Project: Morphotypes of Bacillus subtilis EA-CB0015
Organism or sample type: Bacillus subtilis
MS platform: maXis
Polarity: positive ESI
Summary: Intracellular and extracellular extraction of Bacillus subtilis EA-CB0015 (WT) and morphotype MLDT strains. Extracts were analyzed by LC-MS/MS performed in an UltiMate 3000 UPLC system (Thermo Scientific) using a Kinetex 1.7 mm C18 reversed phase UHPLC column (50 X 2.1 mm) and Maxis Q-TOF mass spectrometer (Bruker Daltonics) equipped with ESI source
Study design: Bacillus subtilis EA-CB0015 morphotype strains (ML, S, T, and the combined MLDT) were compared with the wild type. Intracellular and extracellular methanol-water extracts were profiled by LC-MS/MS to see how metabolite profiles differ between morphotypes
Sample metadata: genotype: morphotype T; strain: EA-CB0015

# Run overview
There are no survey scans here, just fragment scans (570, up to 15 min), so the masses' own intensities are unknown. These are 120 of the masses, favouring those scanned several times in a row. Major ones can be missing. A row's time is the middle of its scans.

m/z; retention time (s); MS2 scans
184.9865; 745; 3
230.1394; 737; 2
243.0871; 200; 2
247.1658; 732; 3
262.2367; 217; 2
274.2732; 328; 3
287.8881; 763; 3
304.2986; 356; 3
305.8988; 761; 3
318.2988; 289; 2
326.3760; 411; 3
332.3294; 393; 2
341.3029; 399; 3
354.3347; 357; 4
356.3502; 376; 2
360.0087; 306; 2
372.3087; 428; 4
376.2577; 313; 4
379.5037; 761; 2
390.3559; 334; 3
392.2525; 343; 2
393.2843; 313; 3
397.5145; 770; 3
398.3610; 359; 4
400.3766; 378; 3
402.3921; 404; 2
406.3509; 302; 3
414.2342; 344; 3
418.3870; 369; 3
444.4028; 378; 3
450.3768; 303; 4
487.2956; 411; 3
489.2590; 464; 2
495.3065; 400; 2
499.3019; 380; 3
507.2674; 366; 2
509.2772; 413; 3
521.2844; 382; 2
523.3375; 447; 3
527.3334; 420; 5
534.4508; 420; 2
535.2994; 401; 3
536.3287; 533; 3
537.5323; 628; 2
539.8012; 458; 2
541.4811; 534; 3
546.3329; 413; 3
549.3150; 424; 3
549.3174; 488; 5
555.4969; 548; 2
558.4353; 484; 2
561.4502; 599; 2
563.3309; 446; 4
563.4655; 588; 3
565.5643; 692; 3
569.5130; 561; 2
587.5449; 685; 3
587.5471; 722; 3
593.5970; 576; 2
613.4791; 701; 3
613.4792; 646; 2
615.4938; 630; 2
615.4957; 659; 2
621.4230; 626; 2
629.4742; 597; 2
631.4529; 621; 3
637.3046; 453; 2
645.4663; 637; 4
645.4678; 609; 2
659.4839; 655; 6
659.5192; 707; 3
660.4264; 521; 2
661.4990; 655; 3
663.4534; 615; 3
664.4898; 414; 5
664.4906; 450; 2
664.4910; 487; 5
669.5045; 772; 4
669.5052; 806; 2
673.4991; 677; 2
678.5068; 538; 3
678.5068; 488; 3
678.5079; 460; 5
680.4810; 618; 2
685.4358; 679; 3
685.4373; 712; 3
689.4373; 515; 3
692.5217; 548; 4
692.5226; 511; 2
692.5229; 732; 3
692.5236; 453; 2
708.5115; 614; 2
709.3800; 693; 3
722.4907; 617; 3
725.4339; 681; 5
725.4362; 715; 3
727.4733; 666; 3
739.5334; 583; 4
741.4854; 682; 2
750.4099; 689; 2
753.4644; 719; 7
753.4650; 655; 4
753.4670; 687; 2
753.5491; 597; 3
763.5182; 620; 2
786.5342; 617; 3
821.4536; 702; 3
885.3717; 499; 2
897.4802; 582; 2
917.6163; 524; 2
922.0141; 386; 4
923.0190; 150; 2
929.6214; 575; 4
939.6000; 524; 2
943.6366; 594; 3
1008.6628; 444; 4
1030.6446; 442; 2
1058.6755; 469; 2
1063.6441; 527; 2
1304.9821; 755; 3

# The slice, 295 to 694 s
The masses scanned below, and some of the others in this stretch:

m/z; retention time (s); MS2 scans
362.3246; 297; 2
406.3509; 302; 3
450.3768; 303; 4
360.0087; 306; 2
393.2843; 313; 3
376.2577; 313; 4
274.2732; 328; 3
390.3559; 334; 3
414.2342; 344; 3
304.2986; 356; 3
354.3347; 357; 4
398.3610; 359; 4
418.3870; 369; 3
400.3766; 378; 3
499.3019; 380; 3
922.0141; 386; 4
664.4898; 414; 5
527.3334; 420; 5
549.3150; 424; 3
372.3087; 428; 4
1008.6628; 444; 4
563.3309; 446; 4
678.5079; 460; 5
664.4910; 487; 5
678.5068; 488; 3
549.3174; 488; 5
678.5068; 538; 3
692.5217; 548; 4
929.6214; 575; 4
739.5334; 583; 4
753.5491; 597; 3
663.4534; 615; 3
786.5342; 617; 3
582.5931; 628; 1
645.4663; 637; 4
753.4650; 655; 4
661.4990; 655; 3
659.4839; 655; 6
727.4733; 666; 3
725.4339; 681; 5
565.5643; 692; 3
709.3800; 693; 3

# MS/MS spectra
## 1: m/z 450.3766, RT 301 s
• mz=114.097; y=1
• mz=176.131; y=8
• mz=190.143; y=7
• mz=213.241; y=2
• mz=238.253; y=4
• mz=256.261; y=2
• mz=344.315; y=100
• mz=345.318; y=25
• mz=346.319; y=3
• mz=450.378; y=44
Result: Tentatively CCCCCCCCCCCCN(CCOCCOCCO)CCOCCOCCO or a related isomer (C24H51NO6, [M+H]+). Confidence 0.68.
Annotated peaks: m/z 450.378 C24H52NO6+ precursor; m/z 344.315 C20H42NO3+; m/z 190.143 C9H20NO3+

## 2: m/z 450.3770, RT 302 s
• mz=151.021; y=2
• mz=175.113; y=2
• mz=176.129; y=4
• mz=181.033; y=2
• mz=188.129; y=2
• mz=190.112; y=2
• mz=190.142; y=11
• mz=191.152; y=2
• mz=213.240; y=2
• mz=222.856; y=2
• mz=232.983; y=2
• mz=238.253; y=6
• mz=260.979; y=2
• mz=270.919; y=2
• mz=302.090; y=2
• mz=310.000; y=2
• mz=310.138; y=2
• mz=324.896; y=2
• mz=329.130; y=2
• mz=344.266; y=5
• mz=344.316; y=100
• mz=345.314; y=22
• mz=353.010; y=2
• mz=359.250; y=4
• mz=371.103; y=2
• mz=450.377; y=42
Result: C24H52NO6+; most likely C24H51NO6 as [M+H]+. No structure assigned. A better scan would help confirm this. Confidence 0.80.
Annotated peaks: m/z 450.377 C24H52NO6+ precursor; m/z 344.316 C20H42NO3+; m/z 238.253 C16H32N+; m/z 176.129 C8H18NO3+
Possible structures for C24H51NO6 [M+H]+ (probability): CCCCCCCCCCCCN(CCOCCO)CCOCCOCCOCCO (in silico), p=0.12; CCCCCCCCCCCCN(CCOCCOCCO)CCOCCOCCO, p=0.05; other, p=0.83

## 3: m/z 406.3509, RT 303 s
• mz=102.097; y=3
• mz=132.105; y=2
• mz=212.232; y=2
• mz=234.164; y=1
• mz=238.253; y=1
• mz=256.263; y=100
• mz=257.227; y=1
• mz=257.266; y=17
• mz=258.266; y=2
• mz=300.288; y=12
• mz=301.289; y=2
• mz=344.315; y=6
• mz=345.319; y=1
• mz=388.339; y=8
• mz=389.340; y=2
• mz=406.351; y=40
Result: C22H48NO5+; most likely C22H47NO5 as [M+H]+. No structure assigned. A better scan would help confirm this. Confidence 0.78.
Annotated peaks: m/z 406.351 C22H48NO5+ precursor; m/z 344.315 C20H42NO3+ loss of C2H6O2; m/z 256.263 C16H34NO+
Possible structures for C22H47NO5 [M+H]+ (probability): CCCCCCCCCCCCN(CCOCCO)CCOCCOCCO, p=0.35; other, p=0.65

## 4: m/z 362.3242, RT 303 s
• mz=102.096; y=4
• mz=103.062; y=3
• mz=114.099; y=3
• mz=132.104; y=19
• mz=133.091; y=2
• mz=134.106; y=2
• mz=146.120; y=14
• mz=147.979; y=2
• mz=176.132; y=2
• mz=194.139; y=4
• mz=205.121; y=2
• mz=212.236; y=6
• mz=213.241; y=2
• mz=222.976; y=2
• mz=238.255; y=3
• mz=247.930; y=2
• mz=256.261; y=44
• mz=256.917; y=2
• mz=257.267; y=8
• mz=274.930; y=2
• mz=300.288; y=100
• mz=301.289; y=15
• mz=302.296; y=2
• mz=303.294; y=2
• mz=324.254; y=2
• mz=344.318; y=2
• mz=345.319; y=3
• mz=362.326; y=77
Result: Ion formula probably C20H44NO4+. A better scan would help confirm this. Confidence 0.78.
Annotated peaks: m/z 362.326 C20H44NO4+ precursor; m/z 300.288 C18H38NO2+ loss of C2H6O2; m/z 212.236 C14H30N+

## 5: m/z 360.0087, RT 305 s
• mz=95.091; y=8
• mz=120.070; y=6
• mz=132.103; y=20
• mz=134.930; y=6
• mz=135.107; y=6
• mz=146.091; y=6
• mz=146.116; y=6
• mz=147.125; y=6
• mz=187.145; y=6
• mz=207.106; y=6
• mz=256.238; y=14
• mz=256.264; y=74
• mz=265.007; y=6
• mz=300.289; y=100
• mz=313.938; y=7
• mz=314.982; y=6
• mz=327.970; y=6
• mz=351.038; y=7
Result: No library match. Formula: undetermined. Low-mass fragments fit 147.125 C5H15N4O+, 146.091 C5H12N3O2+, 132.103 C6H14NO2+.

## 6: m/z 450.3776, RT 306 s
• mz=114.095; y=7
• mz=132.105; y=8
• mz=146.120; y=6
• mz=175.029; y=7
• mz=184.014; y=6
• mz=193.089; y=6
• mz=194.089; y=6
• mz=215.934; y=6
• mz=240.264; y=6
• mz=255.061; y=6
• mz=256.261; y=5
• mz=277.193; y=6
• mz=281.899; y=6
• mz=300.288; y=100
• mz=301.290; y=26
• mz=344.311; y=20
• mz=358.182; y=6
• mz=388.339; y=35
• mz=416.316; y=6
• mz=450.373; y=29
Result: Ion formula probably C24H52NO6+. A better scan would help confirm this.

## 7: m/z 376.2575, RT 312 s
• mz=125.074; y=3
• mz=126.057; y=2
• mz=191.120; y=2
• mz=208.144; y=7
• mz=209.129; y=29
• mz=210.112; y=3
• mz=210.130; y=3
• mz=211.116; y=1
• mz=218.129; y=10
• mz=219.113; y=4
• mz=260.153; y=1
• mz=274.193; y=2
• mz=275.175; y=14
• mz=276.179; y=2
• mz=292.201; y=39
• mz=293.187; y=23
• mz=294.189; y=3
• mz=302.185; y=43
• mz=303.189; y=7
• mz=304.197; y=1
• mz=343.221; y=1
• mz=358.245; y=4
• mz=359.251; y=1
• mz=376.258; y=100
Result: Likely CC(C)(C)C(=O)Nc1cc(NC(=O)C(C)(C)C)cc(NC(=O)C(C)(C)C)c1 (C21H33N3O3, [M+H]+). Confidence 0.71.
Annotated peaks: m/z 376.258 C21H34N3O3+ precursor; m/z 302.185 C17H24N3O2+ loss of C4H10O; m/z 293.187 C16H25N2O3+ loss of C5H9N; m/z 292.201 C16H26N3O2+ loss of C5H8O; m/z 275.175 C16H23N2O2+; m/z 274.193 C16H24N3O+; m/z 219.113 C12H15N2O2+; m/z 218.129 C12H16N3O+; m/z 210.112 C11H16NO3+; m/z 209.129 C11H17N2O2+; m/z 208.144 C11H18N3O+; m/z 126.057 C6H8NO2+
Possible structures for C21H33N3O3 [M+H]+ (probability): CC(C)(C)C(=O)Nc1cc(NC(=O)C(C)(C)C)cc(NC(=O)C(C)(C)C)c1, p=0.71; other, p=0.29

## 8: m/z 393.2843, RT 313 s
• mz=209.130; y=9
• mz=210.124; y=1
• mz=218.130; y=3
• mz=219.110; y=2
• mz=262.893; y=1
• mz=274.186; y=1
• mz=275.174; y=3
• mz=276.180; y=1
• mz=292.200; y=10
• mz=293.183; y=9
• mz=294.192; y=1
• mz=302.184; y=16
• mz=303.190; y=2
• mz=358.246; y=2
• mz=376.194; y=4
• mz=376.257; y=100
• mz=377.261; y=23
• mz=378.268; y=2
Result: Comes out with scan 7, and the two masses fit one molecule, C21H33N3O3, as [M+H]+ there and [M+NH4]+ here. [M+NH4]+ of C21H33N3O3; best candidate, uncertain: CC(C)(C)C(=O)Nc1cc(NC(=O)C(C)(C)C)cc(NC(=O)C(C)(C)C)c1. Confidence 0.67.
Annotated peaks: m/z 376.257 C21H34N3O3+ loss of NH3; m/z 292.200 C16H26N3O2+; m/z 209.130 C11H17N2O2+
Possible structures for C21H33N3O3 [M+NH4]+ (probability): CC(C)(C)C(=O)Nc1cc(NC(=O)C(C)(C)C)cc(NC(=O)C(C)(C)C)c1, p=0.67; N-[3,5-bis(2-methylbutanoylamino)phenyl]-2-methylbutanamide, CCC(C)C(=O)Nc1cc(NC(=O)C(C)CC)cc(NC(=O)C(C)CC)c1, p=0.05; other, p=0.28

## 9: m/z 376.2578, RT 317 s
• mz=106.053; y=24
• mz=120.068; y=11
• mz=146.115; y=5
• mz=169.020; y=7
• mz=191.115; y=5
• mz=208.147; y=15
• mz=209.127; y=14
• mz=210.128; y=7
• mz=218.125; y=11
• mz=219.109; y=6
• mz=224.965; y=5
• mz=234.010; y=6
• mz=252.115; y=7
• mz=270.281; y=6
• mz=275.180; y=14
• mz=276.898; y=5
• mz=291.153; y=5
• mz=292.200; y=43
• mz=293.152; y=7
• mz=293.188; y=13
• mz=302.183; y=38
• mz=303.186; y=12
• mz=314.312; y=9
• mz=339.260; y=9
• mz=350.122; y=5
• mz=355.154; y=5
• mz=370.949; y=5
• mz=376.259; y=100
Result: Ion formula probably C21H34N3O3+.

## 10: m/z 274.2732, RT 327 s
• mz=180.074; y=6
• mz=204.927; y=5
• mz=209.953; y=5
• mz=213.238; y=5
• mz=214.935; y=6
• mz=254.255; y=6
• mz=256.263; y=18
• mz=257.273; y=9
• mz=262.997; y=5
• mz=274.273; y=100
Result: Ion formula probably C16H36NO2+.

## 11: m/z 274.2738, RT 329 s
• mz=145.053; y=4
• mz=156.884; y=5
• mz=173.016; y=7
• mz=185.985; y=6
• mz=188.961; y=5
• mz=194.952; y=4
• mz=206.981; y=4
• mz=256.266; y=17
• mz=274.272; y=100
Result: Ion formula probably C16H36NO2+.

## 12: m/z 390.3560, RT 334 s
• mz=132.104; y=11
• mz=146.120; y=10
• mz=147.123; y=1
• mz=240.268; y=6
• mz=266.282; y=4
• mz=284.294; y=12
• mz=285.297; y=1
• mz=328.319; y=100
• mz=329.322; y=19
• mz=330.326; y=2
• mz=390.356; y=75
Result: [M+H]+ of C22H47NO4; probably CCCCCCCCCCCCCCN(CCOCCO)CCOCCO or a near isomer. Confidence 0.73.
Annotated peaks: m/z 390.356 C22H48NO4+ precursor; m/z 328.319 C20H42NO2+ loss of C2H6O2; m/z 284.294 C18H38NO+; m/z 240.268 C16H34N+

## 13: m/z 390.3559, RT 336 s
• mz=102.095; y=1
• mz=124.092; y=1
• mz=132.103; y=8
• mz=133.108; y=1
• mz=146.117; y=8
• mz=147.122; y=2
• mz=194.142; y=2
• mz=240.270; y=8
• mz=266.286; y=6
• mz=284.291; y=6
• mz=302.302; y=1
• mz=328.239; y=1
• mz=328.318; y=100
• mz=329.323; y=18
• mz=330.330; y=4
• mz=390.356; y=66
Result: The ion is C22H48NO4+. A better scan would help confirm this.

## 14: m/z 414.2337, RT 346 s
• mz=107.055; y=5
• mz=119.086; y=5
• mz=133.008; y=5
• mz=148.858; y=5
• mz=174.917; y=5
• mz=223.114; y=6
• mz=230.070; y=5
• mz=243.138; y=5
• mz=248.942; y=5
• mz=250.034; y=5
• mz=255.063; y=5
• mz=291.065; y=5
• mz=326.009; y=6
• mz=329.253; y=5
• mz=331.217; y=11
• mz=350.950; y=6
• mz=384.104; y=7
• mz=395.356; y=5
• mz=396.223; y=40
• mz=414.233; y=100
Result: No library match. Tentative formulas, best first: C24H30F2N3O+ 0.86. If right, neutral C24H29F2N3O, [M+H]+. If C24H30F2N3O+: fragment formulas: 396.223 C24H28F2N3+, 255.063 C16H9F2O+, 223.114 C16H15O+. Precursor loses H2O to 396.223.

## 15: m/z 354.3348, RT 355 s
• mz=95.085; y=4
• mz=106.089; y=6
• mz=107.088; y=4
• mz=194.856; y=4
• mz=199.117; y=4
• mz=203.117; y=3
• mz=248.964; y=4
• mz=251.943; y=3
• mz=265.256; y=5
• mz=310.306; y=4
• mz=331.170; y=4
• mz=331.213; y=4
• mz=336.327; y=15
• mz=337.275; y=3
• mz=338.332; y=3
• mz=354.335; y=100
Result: Ion formula probably C22H44NO2+. A better scan would help confirm this.

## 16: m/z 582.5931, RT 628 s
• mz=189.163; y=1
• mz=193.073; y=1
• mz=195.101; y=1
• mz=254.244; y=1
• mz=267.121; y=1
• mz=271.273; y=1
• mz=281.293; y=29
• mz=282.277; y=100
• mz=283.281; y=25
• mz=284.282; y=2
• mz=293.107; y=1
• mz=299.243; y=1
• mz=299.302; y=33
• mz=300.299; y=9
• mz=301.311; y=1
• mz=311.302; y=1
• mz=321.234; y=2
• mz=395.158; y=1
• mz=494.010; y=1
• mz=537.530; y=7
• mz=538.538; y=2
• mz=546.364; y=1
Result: Ion formula probably C36H76N3O2+. A better scan would help confirm this.

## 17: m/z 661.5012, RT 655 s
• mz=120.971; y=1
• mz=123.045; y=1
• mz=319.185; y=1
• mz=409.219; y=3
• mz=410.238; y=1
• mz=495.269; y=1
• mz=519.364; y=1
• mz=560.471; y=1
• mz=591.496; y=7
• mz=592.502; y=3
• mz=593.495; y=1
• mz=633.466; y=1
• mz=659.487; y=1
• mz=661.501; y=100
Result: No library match. Tentative formulas, best first: C35H69N2O9+ 0.10.

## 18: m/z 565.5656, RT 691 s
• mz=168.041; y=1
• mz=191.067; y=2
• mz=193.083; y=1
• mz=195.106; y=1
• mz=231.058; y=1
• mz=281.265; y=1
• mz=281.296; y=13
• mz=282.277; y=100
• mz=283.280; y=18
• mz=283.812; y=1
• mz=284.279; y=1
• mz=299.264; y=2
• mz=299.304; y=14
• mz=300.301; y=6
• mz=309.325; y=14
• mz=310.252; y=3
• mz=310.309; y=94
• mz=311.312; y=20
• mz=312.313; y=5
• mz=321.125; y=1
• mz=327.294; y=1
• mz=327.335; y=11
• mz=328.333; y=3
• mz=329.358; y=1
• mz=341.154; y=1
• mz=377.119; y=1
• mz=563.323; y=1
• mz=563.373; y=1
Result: The ion is C36H73N2O2+. Confidence 1.00.
Annotated peaks: m/z 327.335 C20H43N2O+; m/z 310.309 C20H40NO+; m/z 309.325 C20H41N2+; m/z 299.304 C18H39N2O+; m/z 281.296 C18H37N2+

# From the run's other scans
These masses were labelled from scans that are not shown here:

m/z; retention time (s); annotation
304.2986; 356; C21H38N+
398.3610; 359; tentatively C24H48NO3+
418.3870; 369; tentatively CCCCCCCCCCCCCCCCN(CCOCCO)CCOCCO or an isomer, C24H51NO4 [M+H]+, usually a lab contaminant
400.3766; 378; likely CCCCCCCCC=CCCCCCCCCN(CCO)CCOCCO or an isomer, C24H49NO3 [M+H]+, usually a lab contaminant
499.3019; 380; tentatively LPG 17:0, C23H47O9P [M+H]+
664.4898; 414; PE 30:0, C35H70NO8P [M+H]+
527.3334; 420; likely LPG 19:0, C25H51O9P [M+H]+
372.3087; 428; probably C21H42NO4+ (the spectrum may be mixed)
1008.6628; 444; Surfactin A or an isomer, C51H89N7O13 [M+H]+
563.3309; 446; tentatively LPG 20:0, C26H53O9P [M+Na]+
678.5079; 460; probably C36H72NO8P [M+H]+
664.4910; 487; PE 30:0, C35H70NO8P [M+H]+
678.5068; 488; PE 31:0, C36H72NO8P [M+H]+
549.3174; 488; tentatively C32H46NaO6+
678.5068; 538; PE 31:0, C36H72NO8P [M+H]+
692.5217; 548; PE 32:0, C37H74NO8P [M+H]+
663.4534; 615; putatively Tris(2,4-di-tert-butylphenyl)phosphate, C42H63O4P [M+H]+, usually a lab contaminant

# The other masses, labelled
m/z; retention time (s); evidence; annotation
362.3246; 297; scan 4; tentatively C20H44NO4+, in a PEG-type series, so probably a contaminant
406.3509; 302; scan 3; probably C22H47NO5 [M+H]+, in a PEG-type series, so probably a contaminant
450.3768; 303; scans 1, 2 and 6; tentatively CCCCCCCCCCCCN(CCOCCOCCO)CCOCCOCCO or an isomer, C24H51NO6 [M+H]+, usually a lab contaminant
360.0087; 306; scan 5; unknown
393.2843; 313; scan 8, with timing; probably [M+NH4]+ of the molecule that gives 376.2577 (C21H33N3O3), usually a lab contaminant
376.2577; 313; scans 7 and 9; likely CC(C)(C)C(=O)Nc1cc(NC(=O)C(C)(C)C)cc(NC(=O)C(C)(C)C)c1, C21H33N3O3 [M+H]+, usually a lab contaminant
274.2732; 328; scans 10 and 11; tentatively C16H36NO2+
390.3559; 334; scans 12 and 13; likely CCCCCCCCCCCCCCN(CCOCCO)CCOCCO or an isomer, C22H47NO4 [M+H]+, usually a lab contaminant
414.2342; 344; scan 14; unknown
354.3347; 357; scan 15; tentatively C22H44NO2+
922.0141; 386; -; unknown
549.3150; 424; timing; probably [M+Na]+ of the molecule that gives 527.3334 (likely LPG 19:0)
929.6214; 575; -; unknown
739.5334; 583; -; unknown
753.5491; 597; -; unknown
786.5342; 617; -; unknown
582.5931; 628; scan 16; tentatively C36H76N3O2+
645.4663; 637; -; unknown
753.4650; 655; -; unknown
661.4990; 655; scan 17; unknown
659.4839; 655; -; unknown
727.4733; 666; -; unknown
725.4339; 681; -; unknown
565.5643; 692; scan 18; C36H73N2O2+
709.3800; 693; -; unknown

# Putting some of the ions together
- At 313 s, 2 masses probably come from one molecule, likely CC(C)(C)C(=O)Nc1cc(NC(=O)C(C)(C)C)cc(NC(=O)C(C)(C)C)c1 (C21H33N3O3), usually a lab contaminant: 376.2577 [M+H]+ and 393.2843 [M+NH4]+.
- At 420 s, 2 masses probably come from one molecule, likely LPG 19:0 (C25H51O9P): 527.3334 [M+H]+ and 549.3150 [M+Na]+.